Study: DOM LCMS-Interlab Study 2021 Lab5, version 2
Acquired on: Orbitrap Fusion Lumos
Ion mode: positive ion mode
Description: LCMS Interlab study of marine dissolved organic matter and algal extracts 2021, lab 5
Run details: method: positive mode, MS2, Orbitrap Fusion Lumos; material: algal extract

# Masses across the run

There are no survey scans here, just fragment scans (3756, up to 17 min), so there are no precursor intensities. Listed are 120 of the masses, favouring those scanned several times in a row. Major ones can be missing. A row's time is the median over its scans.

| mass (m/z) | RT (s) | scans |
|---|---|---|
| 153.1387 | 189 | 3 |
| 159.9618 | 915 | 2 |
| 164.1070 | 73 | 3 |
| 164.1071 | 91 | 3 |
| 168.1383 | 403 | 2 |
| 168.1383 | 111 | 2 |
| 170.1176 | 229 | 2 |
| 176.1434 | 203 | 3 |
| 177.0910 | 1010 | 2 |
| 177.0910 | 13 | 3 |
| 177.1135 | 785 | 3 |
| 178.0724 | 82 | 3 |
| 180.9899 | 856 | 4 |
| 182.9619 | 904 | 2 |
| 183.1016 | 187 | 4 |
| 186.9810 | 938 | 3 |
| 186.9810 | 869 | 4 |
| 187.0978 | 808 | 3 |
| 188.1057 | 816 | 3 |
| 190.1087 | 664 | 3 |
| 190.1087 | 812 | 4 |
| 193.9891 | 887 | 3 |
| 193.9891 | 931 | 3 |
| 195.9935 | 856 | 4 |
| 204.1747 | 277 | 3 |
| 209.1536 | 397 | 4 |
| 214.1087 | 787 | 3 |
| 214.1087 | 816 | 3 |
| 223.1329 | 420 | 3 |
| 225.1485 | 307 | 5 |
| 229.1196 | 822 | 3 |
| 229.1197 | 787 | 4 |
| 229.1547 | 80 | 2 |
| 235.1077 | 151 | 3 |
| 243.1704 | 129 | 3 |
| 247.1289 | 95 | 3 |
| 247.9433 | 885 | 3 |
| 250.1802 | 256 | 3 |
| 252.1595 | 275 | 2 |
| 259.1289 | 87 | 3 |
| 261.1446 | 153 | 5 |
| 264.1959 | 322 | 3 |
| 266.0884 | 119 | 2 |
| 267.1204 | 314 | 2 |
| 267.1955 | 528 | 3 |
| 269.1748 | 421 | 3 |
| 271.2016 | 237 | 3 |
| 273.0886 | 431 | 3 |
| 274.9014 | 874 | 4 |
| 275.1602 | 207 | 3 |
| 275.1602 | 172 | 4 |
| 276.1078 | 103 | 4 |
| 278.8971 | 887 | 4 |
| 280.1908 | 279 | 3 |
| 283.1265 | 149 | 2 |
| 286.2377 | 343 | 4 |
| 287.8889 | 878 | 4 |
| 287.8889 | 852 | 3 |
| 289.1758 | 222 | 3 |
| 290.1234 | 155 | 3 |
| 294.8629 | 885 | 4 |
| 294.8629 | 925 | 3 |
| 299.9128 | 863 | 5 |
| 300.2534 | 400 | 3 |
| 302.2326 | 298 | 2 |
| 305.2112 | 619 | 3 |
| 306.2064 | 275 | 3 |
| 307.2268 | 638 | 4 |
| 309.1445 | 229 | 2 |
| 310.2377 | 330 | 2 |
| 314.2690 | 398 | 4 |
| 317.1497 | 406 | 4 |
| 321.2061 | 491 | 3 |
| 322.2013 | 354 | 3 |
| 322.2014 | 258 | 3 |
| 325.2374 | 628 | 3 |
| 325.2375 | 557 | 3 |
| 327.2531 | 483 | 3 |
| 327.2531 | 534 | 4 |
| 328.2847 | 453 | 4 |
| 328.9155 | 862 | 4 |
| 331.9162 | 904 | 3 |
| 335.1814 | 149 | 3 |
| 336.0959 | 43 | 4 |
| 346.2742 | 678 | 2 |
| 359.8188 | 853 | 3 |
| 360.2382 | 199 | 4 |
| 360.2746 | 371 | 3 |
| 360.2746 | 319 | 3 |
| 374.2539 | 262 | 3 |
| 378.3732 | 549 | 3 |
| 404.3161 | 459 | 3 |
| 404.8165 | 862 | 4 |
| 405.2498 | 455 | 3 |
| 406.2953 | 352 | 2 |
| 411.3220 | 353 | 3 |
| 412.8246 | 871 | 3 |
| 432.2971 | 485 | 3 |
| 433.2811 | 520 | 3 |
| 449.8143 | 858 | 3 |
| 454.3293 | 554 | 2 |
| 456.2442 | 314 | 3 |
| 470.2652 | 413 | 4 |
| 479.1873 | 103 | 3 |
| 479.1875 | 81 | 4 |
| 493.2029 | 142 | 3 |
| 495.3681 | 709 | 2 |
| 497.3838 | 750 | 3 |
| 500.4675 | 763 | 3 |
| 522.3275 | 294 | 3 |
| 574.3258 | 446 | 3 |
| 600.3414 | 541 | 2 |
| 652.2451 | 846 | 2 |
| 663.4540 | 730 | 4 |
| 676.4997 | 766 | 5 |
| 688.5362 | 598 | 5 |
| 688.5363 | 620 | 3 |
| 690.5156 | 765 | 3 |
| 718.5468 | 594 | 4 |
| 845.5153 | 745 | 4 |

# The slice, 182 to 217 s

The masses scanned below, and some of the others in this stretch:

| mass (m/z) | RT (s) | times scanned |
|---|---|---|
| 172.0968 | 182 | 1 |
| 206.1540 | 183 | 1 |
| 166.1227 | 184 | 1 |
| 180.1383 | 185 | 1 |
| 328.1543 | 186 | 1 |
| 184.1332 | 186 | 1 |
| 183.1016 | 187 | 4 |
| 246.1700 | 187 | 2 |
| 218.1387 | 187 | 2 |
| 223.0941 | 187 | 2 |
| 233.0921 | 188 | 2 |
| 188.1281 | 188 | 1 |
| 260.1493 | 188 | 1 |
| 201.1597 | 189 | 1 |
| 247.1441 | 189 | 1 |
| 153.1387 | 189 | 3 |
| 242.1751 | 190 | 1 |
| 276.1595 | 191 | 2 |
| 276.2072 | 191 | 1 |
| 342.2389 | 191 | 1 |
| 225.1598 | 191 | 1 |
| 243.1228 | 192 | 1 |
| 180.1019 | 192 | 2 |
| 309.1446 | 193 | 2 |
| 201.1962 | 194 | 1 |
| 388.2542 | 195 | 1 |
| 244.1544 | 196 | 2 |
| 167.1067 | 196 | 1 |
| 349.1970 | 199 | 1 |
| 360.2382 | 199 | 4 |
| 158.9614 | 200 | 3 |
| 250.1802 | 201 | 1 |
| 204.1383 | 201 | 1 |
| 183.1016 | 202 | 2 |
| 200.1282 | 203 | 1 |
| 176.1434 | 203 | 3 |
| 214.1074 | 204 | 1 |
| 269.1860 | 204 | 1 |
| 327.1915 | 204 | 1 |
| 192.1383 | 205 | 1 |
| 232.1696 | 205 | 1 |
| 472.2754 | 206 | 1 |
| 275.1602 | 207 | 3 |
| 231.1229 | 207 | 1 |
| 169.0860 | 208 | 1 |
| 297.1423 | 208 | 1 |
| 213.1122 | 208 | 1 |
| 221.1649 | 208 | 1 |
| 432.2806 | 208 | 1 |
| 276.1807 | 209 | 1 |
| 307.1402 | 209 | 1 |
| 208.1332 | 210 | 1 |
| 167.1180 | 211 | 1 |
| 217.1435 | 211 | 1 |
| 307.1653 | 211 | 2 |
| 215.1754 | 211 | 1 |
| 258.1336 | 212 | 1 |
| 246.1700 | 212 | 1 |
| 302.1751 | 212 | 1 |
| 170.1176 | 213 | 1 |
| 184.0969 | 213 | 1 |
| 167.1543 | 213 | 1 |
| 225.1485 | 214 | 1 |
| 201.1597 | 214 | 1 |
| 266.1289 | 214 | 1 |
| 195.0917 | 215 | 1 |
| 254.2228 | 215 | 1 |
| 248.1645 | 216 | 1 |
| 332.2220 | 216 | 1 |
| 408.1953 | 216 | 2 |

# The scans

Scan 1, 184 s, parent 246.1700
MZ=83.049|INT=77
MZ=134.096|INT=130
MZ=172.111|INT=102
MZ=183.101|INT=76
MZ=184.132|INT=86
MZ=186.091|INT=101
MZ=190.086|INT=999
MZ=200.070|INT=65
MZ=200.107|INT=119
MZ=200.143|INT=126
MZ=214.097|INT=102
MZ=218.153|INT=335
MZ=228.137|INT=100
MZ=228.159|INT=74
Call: Best ion formula, uncertain: C12H24NO4+. This scan alone may not settle the call.

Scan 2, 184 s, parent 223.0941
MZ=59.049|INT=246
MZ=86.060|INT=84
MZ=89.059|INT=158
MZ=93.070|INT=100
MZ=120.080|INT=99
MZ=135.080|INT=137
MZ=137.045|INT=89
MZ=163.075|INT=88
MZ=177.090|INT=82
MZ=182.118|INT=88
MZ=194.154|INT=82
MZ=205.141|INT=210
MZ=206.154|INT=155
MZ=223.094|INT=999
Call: Small ions: 137.045 C5H5N4O+, 120.080 C8H10N+, 93.070 C7H9+, 89.059 C4H9O2+, 86.060 C4H8NO+, 59.049 C3H7O+. Formula: undetermined. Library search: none.

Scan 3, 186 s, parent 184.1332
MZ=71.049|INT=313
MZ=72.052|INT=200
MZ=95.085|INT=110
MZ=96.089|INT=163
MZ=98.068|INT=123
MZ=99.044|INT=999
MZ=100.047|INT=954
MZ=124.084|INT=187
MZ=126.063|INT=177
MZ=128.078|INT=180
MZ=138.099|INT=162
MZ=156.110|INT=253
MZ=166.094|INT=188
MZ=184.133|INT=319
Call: Ion formula C10H18NO2+; adduct and structure open. Much of the strong signal is not assigned to this ion.

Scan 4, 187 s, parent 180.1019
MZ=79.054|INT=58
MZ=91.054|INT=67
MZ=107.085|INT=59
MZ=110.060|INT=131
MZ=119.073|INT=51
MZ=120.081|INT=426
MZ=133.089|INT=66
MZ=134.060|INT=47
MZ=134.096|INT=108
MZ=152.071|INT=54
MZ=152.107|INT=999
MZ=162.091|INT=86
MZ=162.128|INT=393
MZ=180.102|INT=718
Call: C10H14NO2+; most likely C10H13NO2 as [M+H]+. No structure assigned. Estimated probability 0.73.
Peaks: 180.102 = C10H14NO2+ precursor | 162.091 = C10H12NO+ (loss of H2O) | 152.107 = C9H14NO+ (loss of CO) | 152.071 = C8H10NO2+ (loss of C2H4) | 134.096 = C9H12N+ (loss of CH2O2) | 134.060 = C8H8NO+ (loss of C2H6O) | 120.081 = C8H10N+ (loss of C2H4O2) | 110.060 = C6H8NO+ (loss of C4H6O) | 107.085 = C8H11+ (loss of C2H3NO2) | 91.054 = C7H7+ (loss of C3H7NO2) | 79.054 = C6H7+
Ranked candidates for C10H13NO2 [M+H]+: fusaric acid, CCCCc1ccc(C(=O)O)nc1, p=21% | other, p=79%

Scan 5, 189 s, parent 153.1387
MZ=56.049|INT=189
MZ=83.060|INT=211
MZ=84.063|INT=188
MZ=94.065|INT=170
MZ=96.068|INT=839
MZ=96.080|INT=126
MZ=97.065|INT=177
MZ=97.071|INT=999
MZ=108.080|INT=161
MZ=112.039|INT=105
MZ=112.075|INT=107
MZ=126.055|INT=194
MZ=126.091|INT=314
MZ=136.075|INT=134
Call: Best ion formula, uncertain: C9H17N2+. Much of the strong signal is not assigned to this ion.

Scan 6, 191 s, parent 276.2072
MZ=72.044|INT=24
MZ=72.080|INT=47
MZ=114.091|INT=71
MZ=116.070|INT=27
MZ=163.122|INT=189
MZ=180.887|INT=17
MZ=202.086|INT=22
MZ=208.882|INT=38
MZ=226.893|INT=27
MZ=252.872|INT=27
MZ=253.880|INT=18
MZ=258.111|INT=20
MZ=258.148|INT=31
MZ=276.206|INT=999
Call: Best ion formula, uncertain: C16H26N3O+. Estimated probability 0.56.
Peaks: 276.206 = C16H26N3O+ precursor | 163.122 = C10H15N2+ | 114.091 = C6H12NO+ | 72.080 = C4H10N+ | 72.044 = C3H6NO+

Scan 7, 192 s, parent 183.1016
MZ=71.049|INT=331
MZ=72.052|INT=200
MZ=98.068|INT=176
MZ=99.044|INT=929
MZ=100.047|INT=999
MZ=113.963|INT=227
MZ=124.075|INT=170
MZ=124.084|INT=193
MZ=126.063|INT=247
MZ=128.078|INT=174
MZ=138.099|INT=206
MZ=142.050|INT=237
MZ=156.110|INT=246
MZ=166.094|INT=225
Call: Ion formula C10H15O3+; adduct and structure open. May be an in-source fragment. Much of the strong signal is not assigned to this ion.

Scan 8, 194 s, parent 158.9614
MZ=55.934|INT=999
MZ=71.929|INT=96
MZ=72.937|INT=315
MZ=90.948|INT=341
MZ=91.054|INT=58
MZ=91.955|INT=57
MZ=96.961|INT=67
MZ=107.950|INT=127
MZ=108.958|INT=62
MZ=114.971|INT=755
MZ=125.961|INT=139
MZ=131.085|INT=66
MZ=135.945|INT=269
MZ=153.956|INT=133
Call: Reads as salt cluster ion. Estimated probability 0.80.

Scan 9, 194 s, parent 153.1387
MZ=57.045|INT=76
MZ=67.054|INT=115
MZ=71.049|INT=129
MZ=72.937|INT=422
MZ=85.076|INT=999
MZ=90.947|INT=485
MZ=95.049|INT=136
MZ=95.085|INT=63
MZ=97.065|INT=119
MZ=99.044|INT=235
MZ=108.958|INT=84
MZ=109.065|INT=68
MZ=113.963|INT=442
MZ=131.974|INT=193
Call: Best ion formula, uncertain: C9H17N2+. This scan alone may not settle the call. Much of the strong signal is not assigned to this ion.

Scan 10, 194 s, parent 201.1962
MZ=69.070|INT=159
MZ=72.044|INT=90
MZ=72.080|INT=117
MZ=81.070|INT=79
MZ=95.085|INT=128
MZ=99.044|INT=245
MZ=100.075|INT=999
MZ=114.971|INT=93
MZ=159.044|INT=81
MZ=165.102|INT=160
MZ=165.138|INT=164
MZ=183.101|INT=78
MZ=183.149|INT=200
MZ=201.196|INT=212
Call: C11H25N2O+; most likely C11H24N2O as [M+H]+. No structure assigned. Estimated probability 0.77.
Peaks: 201.196 = C11H25N2O+ precursor | 100.075 = C5H10NO+ | 95.085 = C7H11+ | 81.070 = C6H9+ | 72.080 = C4H10N+ | 72.044 = C3H6NO+ | 69.070 = C5H9+
Ranked candidates for C11H24N2O [M+H]+: CCCCCCNCCCNC(C)=O (in silico), p=5% | CCCC(C)NCCCCNC(C)=O, p=5% | other, p=90%

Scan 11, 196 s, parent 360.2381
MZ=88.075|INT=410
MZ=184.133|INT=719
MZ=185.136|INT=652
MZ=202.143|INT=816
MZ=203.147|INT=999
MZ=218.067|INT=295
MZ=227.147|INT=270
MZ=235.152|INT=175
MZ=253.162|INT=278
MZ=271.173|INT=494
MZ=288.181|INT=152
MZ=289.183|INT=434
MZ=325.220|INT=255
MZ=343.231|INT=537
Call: Ion formula C18H34NO6+; adduct and structure open. This scan alone may not settle the call.

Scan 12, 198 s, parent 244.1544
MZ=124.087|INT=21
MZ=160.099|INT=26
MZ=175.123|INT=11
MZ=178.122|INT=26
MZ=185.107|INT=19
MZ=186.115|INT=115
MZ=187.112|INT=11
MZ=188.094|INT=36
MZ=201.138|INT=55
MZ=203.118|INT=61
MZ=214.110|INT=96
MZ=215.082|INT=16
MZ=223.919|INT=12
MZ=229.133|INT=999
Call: Ion formula C12H22NO4+; adduct and structure open. This scan alone may not settle the call. Much of the strong signal is not assigned to this ion.

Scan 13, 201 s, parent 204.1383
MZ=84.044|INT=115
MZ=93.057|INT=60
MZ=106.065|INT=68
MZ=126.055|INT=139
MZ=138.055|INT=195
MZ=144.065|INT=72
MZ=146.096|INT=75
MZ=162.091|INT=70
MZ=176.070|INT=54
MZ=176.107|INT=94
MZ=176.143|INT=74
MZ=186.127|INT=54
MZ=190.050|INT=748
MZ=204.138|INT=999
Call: Ion formula C13H18NO+; adduct and structure open.

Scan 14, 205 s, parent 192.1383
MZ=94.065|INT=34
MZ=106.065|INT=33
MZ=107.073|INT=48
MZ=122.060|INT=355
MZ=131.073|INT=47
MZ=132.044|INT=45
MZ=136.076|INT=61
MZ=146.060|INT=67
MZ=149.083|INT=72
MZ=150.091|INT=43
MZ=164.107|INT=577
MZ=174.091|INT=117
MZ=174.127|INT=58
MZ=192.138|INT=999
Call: Ion formula C12H18NO+; adduct and structure open. Estimated probability 0.99.
Peaks: 192.138 = C12H18NO+ precursor | 174.127 = C12H16N+ (loss of H2O) | 164.107 = C10H14NO+ (loss of C2H4) | 150.091 = C9H12NO+ (loss of C3H6) | 149.083 = C9H11NO+• | 136.076 = C8H10NO+ (loss of C4H8) | 122.060 = C7H8NO+ (loss of C5H10) | 106.065 = C7H8N+ (loss of C5H10O) | 94.065 = C6H8N+ (loss of C6H10O)

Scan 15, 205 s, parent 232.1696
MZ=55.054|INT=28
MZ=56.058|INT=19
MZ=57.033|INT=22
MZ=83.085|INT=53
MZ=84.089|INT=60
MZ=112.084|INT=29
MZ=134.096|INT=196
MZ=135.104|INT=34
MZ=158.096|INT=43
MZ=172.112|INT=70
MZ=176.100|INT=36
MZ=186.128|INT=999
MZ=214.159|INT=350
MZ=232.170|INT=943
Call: Ion formula C15H22NO+; adduct and structure open. Estimated probability 1.00.
Peaks: 232.170 = C15H22NO+ precursor | 214.159 = C15H20N+ (loss of H2O) | 186.128 = C13H16N+ (loss of C2H6O) | 172.112 = C12H14N+ (loss of C3H8O) | 158.096 = C11H12N+ (loss of C4H10O) | 134.096 = C9H12N+ (loss of C6H10O) | 83.085 = C6H11+

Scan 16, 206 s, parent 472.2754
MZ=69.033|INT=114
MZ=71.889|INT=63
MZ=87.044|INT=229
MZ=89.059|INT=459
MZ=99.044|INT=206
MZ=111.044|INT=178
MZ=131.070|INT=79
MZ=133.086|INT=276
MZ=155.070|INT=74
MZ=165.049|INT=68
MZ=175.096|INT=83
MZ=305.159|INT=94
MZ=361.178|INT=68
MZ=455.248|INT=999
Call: C20H42NO11+; most likely C20H38O11 as [M+NH4]+. No structure assigned. Estimated probability 0.88.
Peaks: 455.248 = C20H39O11+ (loss of NH3) | 175.096 = C8H15O4+ | 155.070 = C8H11O3+ | 133.086 = C6H13O3+ | 131.070 = C6H11O3+ | 111.044 = C6H7O2+ | 99.044 = C5H7O2+ | 89.059 = C4H9O2+ | 87.044 = C4H7O2+ | 69.033 = C4H5O+
Ranked candidates for C20H38O11 [M+NH4]+: OCCOCCOCCOCCOC=COC=COCCOCCOCCOCCO (in silico), p=6% | OCCOCCOCCOCCOC1COC2C(OCCOCCOCCO)COC12 (in silico), p=4% | other, p=90%

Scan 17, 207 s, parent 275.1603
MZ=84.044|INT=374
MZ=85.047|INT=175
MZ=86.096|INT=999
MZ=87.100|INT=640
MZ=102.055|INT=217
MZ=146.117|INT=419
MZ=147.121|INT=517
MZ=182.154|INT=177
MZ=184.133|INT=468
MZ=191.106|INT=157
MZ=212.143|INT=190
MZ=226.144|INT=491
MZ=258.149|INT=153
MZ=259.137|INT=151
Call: C12H23N2O5+; most likely C12H22N2O5 as [M+H]+. No structure assigned. Estimated probability 0.94. Class: Carboxylic acids and derivatives.
Peaks: 184.133 = C10H18NO2+ (loss of C2H5NO3) | 182.154 = C11H20NO+ (loss of CH3NO4) | 146.117 = C7H16NO2+ | 102.055 = C4H8NO2+ | 86.096 = C5H12N+ | 84.044 = C4H6NO+

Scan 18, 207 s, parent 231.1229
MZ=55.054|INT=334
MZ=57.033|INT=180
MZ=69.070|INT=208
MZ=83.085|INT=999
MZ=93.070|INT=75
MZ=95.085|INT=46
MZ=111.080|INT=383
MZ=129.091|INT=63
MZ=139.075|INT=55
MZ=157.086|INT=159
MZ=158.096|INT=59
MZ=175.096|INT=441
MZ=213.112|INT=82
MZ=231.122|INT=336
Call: Ion formula C11H19O5+; adduct and structure open. Estimated probability 0.99.
Peaks: 231.122 = C11H19O5+ precursor | 213.112 = C11H17O4+ (loss of H2O) | 175.096 = C8H15O4+ (loss of C3H4O) | 157.086 = C8H13O3+ (loss of C3H6O2) | 139.075 = C8H11O2+ (loss of C3H8O3) | 129.091 = C7H13O2+ | 111.080 = C7H11O+ | 95.085 = C7H11+ | 93.070 = C7H9+ | 83.085 = C6H11+ | 69.070 = C5H9+ | 57.033 = C3H5O+ | 55.054 = C4H7+
Ranked candidates for C11H18O5 [M+H]+: 8-(oxiran-2-ylmethoxy)-8-oxooctanoic acid, O=C(O)CCCCCCC(=O)OCC1CO1, p=26% | other, p=74%

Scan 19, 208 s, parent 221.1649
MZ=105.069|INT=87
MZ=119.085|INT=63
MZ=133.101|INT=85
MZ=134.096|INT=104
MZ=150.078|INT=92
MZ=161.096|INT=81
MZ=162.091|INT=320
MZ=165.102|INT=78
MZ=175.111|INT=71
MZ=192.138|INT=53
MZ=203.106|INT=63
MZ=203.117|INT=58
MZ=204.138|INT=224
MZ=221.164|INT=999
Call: Best ion formula, uncertain: C13H21N2O+. Estimated probability 0.78.
Peaks: 221.164 = C13H21N2O+ precursor | 204.138 = C13H18NO+ (loss of NH3) | 192.138 = C12H18NO+ (loss of CH3N) | 175.111 = C12H15O+ (loss of CH6N2) | 165.102 = C9H13N2O+ (loss of C4H8) | 162.091 = C10H12NO+ (loss of C3H9N) | 161.096 = C11H13O+ (loss of C2H8N2) | 150.078 = C8H10N2O+• | 134.096 = C9H12N+ (loss of C4H9NO) | 133.101 = C10H13+ (loss of C3H8N2O) | 119.085 = C9H11+ | 105.069 = C8H9+

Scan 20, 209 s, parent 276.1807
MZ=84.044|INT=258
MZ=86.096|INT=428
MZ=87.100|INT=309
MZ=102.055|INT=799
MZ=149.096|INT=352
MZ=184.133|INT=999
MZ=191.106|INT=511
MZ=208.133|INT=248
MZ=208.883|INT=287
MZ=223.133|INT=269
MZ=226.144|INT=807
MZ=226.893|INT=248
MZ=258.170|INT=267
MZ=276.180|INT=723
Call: C13H26NO5+; most likely C13H25NO5 as [M+H]+. No structure assigned. Estimated probability 0.87.
Peaks: 276.180 = C13H26NO5+ precursor | 258.170 = C13H24NO4+ (loss of H2O) | 226.144 = C12H20NO3+ | 223.133 = C13H19O3+ (loss of 2 H2O + NH3) | 208.133 = C12H18NO2+ | 191.106 = C12H15O2+ | 184.133 = C10H18NO2+ (loss of C3H8O3) | 149.096 = C10H13O+ | 102.055 = C4H8NO2+ | 86.096 = C5H12N+ | 84.044 = C4H6NO+

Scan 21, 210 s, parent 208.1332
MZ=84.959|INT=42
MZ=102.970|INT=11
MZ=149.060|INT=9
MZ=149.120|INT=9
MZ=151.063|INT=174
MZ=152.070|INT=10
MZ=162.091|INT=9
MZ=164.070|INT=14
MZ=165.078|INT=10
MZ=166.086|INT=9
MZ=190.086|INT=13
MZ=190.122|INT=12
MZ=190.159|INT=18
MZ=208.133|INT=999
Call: Ion formula C12H18NO2+; adduct and structure open. Estimated probability 0.99.
Peaks: 208.133 = C12H18NO2+ precursor | 190.122 = C12H16NO+ (loss of H2O) | 166.086 = C9H12NO2+ (loss of C3H6) | 164.070 = C9H10NO2+ (loss of C3H8) | 162.091 = C10H12NO+ (loss of C2H6O) | 152.070 = C8H10NO2+ (loss of C4H8) | 151.063 = C8H9NO2+• | 149.060 = C9H9O2+ (loss of C3H9N)

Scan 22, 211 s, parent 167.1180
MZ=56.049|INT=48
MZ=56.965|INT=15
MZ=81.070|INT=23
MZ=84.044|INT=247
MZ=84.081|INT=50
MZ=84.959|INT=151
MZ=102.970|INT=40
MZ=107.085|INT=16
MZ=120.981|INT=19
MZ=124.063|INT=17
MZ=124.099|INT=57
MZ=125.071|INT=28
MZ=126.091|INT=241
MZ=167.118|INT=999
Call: Ion formula C9H15N2O+; adduct and structure open. Estimated probability 1.00. Class: Diazines.
Peaks: 167.118 = C9H15N2O+ precursor | 126.091 = C7H12NO+ (loss of C2H3N) | 125.071 = C6H9N2O+ (loss of C3H6) | 107.085 = C8H11+ (loss of CH4N2O) | 84.081 = C5H10N+ (loss of C4H5NO) | 84.044 = C4H6NO+ (loss of C5H9N) | 81.070 = C6H9+ (loss of C3H6N2O) | 56.049 = C3H6N+

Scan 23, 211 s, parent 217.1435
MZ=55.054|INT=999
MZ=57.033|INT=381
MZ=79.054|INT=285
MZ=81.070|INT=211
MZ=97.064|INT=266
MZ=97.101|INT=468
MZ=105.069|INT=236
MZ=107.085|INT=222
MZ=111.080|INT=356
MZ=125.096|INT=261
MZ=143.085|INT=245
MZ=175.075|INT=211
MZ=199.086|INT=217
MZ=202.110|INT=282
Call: C11H21O4+; most likely C11H20O4 as [M+H]+. No structure assigned. Estimated probability 0.83.
Peaks: 125.096 = C8H13O+ (loss of C3H8O3) | 111.080 = C7H11O+ | 107.085 = C8H11+ | 105.069 = C8H9+ | 97.101 = C7H13+ | 97.064 = C6H9O+ | 81.070 = C6H9+ | 79.054 = C6H7+ | 57.033 = C3H5O+ | 55.054 = C4H7+

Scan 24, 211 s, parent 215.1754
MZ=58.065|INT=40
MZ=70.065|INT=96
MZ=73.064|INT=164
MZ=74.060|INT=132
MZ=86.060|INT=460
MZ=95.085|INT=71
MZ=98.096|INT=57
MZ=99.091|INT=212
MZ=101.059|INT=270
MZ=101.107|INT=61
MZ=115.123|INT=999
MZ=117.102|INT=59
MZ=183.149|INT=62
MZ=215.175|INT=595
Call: C11H23N2O2+; most likely C11H22N2O2 as [M+H]+. No structure assigned. Estimated probability 0.88.
Peaks: 215.175 = C11H23N2O2+ precursor | 183.149 = C10H19N2O+ (loss of CH4O) | 117.102 = C5H13N2O+ (loss of C6H10O) | 115.123 = C6H15N2+ | 101.107 = C5H13N2+ | 101.059 = C5H9O2+ | 99.091 = C5H11N2+ | 98.096 = C6H12N+ | 95.085 = C7H11+ | 86.060 = C4H8NO+ | 74.060 = C3H8NO+ | 73.064 = C4H9O+ | 70.065 = C4H8N+ | 58.065 = C3H8N+

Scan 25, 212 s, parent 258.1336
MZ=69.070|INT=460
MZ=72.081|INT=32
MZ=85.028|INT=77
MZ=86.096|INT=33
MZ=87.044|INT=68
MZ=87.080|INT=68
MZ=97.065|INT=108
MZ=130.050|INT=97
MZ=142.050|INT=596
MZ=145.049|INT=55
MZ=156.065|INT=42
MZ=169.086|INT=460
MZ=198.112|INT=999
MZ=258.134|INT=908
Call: Elutes with scan 17, and together they fit one molecule, C12H22N2O5, as [M+H]+ there and [M+H-NH3]+ here. So this ion is probably C12H20NO5+.
Peaks: 258.134 = C12H20NO5+ precursor | 198.112 = C10H16NO3+ (loss of C2H4O2) | 169.086 = C9H13O3+ (loss of C3H7NO2) | 156.065 = C7H10NO3+ | 145.049 = C6H9O4+ | 142.050 = C6H8NO3+ | 130.050 = C5H8NO3+ | 97.065 = C6H9O+ | 87.080 = C5H11O+ | 87.044 = C4H7O2+ | 85.028 = C4H5O2+ | 69.070 = C5H9+

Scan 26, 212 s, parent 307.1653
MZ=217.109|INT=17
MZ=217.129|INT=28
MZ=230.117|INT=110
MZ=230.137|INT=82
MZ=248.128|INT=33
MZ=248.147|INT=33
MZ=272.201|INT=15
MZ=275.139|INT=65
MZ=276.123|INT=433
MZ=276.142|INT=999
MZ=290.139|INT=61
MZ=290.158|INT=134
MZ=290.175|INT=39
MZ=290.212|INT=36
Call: Best ion formula, uncertain: C16H23N2O4+. Much of the strong signal is not assigned to this ion.

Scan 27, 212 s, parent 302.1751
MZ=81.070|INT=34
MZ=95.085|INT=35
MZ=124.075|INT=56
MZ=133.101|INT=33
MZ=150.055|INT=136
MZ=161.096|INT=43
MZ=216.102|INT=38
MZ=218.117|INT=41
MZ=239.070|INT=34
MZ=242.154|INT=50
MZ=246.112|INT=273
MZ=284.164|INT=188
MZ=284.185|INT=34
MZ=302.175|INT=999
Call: Ion formula C18H24NO3+; adduct and structure open. Estimated probability 1.00.
Peaks: 302.175 = C18H24NO3+ precursor | 284.164 = C18H22NO2+ (loss of H2O) | 246.112 = C14H16NO3+ (loss of C4H8) | 242.154 = C16H20NO+ (loss of C2H4O2) | 218.117 = C13H16NO2+ (loss of C5H8O) | 216.102 = C13H14NO2+ (loss of C5H10O) | 161.096 = C11H13O+ | 150.055 = C8H8NO2+ | 133.101 = C10H13+ | 124.075 = C7H10NO+ | 95.085 = C7H11+ | 81.070 = C6H9+

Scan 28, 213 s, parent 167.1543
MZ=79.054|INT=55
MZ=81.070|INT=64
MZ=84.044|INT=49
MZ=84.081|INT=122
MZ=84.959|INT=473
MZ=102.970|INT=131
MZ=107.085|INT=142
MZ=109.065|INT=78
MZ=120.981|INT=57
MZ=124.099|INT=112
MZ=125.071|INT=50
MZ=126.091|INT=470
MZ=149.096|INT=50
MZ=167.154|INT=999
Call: Best ion formula, uncertain: C10H19N2+. This spectrum alone may not be enough to confirm it.

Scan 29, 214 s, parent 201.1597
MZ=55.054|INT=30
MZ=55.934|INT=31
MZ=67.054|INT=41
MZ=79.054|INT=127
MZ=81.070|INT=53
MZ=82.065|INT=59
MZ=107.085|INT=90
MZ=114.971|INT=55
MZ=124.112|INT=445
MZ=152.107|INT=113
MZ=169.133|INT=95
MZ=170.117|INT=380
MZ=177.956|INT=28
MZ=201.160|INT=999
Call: Ion formula C10H21N2O2+; adduct and structure open. Estimated probability 0.99.
Peaks: 201.160 = C10H21N2O2+ precursor | 170.117 = C9H16NO2+ (loss of CH5N) | 169.133 = C9H17N2O+ (loss of CH4O) | 152.107 = C9H14NO+ | 124.112 = C8H14N+ (loss of C2H7NO2) | 107.085 = C8H11+ | 82.065 = C5H8N+ | 81.070 = C6H9+ | 79.054 = C6H7+ | 67.054 = C5H7+ | 55.054 = C4H7+

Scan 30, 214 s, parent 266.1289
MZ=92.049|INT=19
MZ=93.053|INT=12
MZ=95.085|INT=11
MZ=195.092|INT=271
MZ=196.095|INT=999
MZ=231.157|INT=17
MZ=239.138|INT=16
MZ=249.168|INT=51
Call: Best ion formula, uncertain: C16H16N3O+. This spectrum alone may not be enough to confirm it. Much of the strong signal is not assigned to this ion.

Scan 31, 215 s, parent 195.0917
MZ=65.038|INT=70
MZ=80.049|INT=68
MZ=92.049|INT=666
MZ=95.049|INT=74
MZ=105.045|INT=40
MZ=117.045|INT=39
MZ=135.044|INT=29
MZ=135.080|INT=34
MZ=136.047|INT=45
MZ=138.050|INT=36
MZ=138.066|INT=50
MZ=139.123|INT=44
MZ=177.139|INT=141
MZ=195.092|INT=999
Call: Ion formula C13H11N2+; adduct and structure open. Estimated probability 0.99.
Peaks: 195.092 = C13H11N2+ precursor | 117.045 = C7H5N2+ (loss of C6H6) | 105.045 = C6H5N2+ (loss of C7H6) | 92.049 = C6H6N+ | 80.049 = C5H6N+ | 65.038 = C5H5+

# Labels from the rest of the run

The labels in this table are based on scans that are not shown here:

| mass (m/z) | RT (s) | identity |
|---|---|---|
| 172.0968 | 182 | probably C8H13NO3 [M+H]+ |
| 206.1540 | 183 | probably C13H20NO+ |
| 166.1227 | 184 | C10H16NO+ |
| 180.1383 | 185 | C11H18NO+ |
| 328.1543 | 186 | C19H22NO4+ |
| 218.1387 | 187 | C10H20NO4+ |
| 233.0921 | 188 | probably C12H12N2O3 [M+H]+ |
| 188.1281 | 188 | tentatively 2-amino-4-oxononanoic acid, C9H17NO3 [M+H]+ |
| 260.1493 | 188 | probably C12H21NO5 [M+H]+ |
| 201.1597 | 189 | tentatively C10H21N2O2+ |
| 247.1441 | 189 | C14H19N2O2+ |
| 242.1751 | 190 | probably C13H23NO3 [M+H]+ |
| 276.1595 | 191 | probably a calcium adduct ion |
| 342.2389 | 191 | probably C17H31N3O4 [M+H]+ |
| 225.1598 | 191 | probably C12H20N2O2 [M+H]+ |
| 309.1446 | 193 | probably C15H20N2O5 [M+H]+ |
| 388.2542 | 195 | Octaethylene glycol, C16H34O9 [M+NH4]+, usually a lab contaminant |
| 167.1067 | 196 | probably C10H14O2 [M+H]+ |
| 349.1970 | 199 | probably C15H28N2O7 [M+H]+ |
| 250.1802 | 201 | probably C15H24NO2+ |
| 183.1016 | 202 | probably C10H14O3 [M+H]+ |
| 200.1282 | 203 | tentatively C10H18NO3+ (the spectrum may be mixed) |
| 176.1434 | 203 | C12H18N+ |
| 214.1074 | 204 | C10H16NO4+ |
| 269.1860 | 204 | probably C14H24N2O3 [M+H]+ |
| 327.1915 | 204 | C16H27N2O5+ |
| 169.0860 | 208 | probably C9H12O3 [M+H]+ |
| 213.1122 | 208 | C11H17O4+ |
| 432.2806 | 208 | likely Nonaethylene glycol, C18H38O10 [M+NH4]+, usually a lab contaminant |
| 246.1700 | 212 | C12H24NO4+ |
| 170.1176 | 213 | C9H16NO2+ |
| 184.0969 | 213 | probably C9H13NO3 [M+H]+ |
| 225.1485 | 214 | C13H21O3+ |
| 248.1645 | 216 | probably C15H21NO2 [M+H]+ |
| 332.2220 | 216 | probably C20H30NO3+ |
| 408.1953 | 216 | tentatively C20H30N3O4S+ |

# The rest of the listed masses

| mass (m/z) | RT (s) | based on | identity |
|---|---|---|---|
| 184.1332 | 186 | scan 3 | probably C10H18NO2+ (the spectrum may be mixed) |
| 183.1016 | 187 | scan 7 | probably C10H15O3+ (the spectrum may be mixed) |
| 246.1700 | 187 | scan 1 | tentatively C12H24NO4+ |
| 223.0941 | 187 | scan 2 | not assigned |
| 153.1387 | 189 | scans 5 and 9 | tentatively C9H17N2+ (the spectrum may be mixed) |
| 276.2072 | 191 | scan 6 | tentatively C16H26N3O+ |
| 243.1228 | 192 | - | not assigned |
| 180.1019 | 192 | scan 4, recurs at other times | probably C10H13NO2 [M+H]+ (perhaps background, or a peak's tail) |
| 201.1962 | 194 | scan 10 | probably C11H24N2O [M+H]+ |
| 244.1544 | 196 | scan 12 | probably C12H22NO4+ (the spectrum may be mixed) |
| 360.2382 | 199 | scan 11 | probably C18H34NO6+ |
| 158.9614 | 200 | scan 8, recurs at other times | probably a salt cluster ion (perhaps background, or a peak's tail) |
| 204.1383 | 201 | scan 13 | probably C13H18NO+ |
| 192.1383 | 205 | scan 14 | C12H18NO+ |
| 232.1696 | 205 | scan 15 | C15H22NO+ |
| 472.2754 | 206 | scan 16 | probably C20H38O11 [M+NH4]+ |
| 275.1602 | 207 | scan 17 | probably C12H22N2O5 [M+H]+ |
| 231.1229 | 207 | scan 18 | C11H19O5+ |
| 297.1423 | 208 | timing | probably [M+Na]+ of the molecule that gives 275.1602 (C12H22N2O5) |
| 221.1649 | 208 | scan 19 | tentatively C13H21N2O+ |
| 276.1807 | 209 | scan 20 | probably C13H25NO5 [M+H]+ |
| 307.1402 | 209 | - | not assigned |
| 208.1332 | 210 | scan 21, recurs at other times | C12H18NO2+ (perhaps background, or a peak's tail) |
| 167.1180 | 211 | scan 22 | C9H15N2O+ |
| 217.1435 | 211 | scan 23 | probably C11H20O4 [M+H]+ |
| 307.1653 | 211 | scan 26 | tentatively C16H23N2O4+ (the spectrum may be mixed) |
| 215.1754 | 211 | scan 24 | probably C11H22N2O2 [M+H]+ |
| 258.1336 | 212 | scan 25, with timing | probably [M+H-NH3]+ of the molecule that gives 275.1602 (C12H22N2O5) |
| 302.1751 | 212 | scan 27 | C18H24NO3+ |
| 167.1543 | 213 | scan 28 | tentatively C10H19N2+ |
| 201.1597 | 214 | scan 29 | C10H21N2O2+ |
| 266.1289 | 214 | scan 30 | tentatively C16H16N3O+ (the spectrum may be mixed) |
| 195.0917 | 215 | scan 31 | C13H11N2+ |
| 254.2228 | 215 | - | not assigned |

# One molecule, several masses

- At 207 s, 3 masses probably come from one molecule, C12H22N2O5: 275.1602 [M+H]+, 297.1423 [M+Na]+ and 258.1336 [M+H-NH3]+.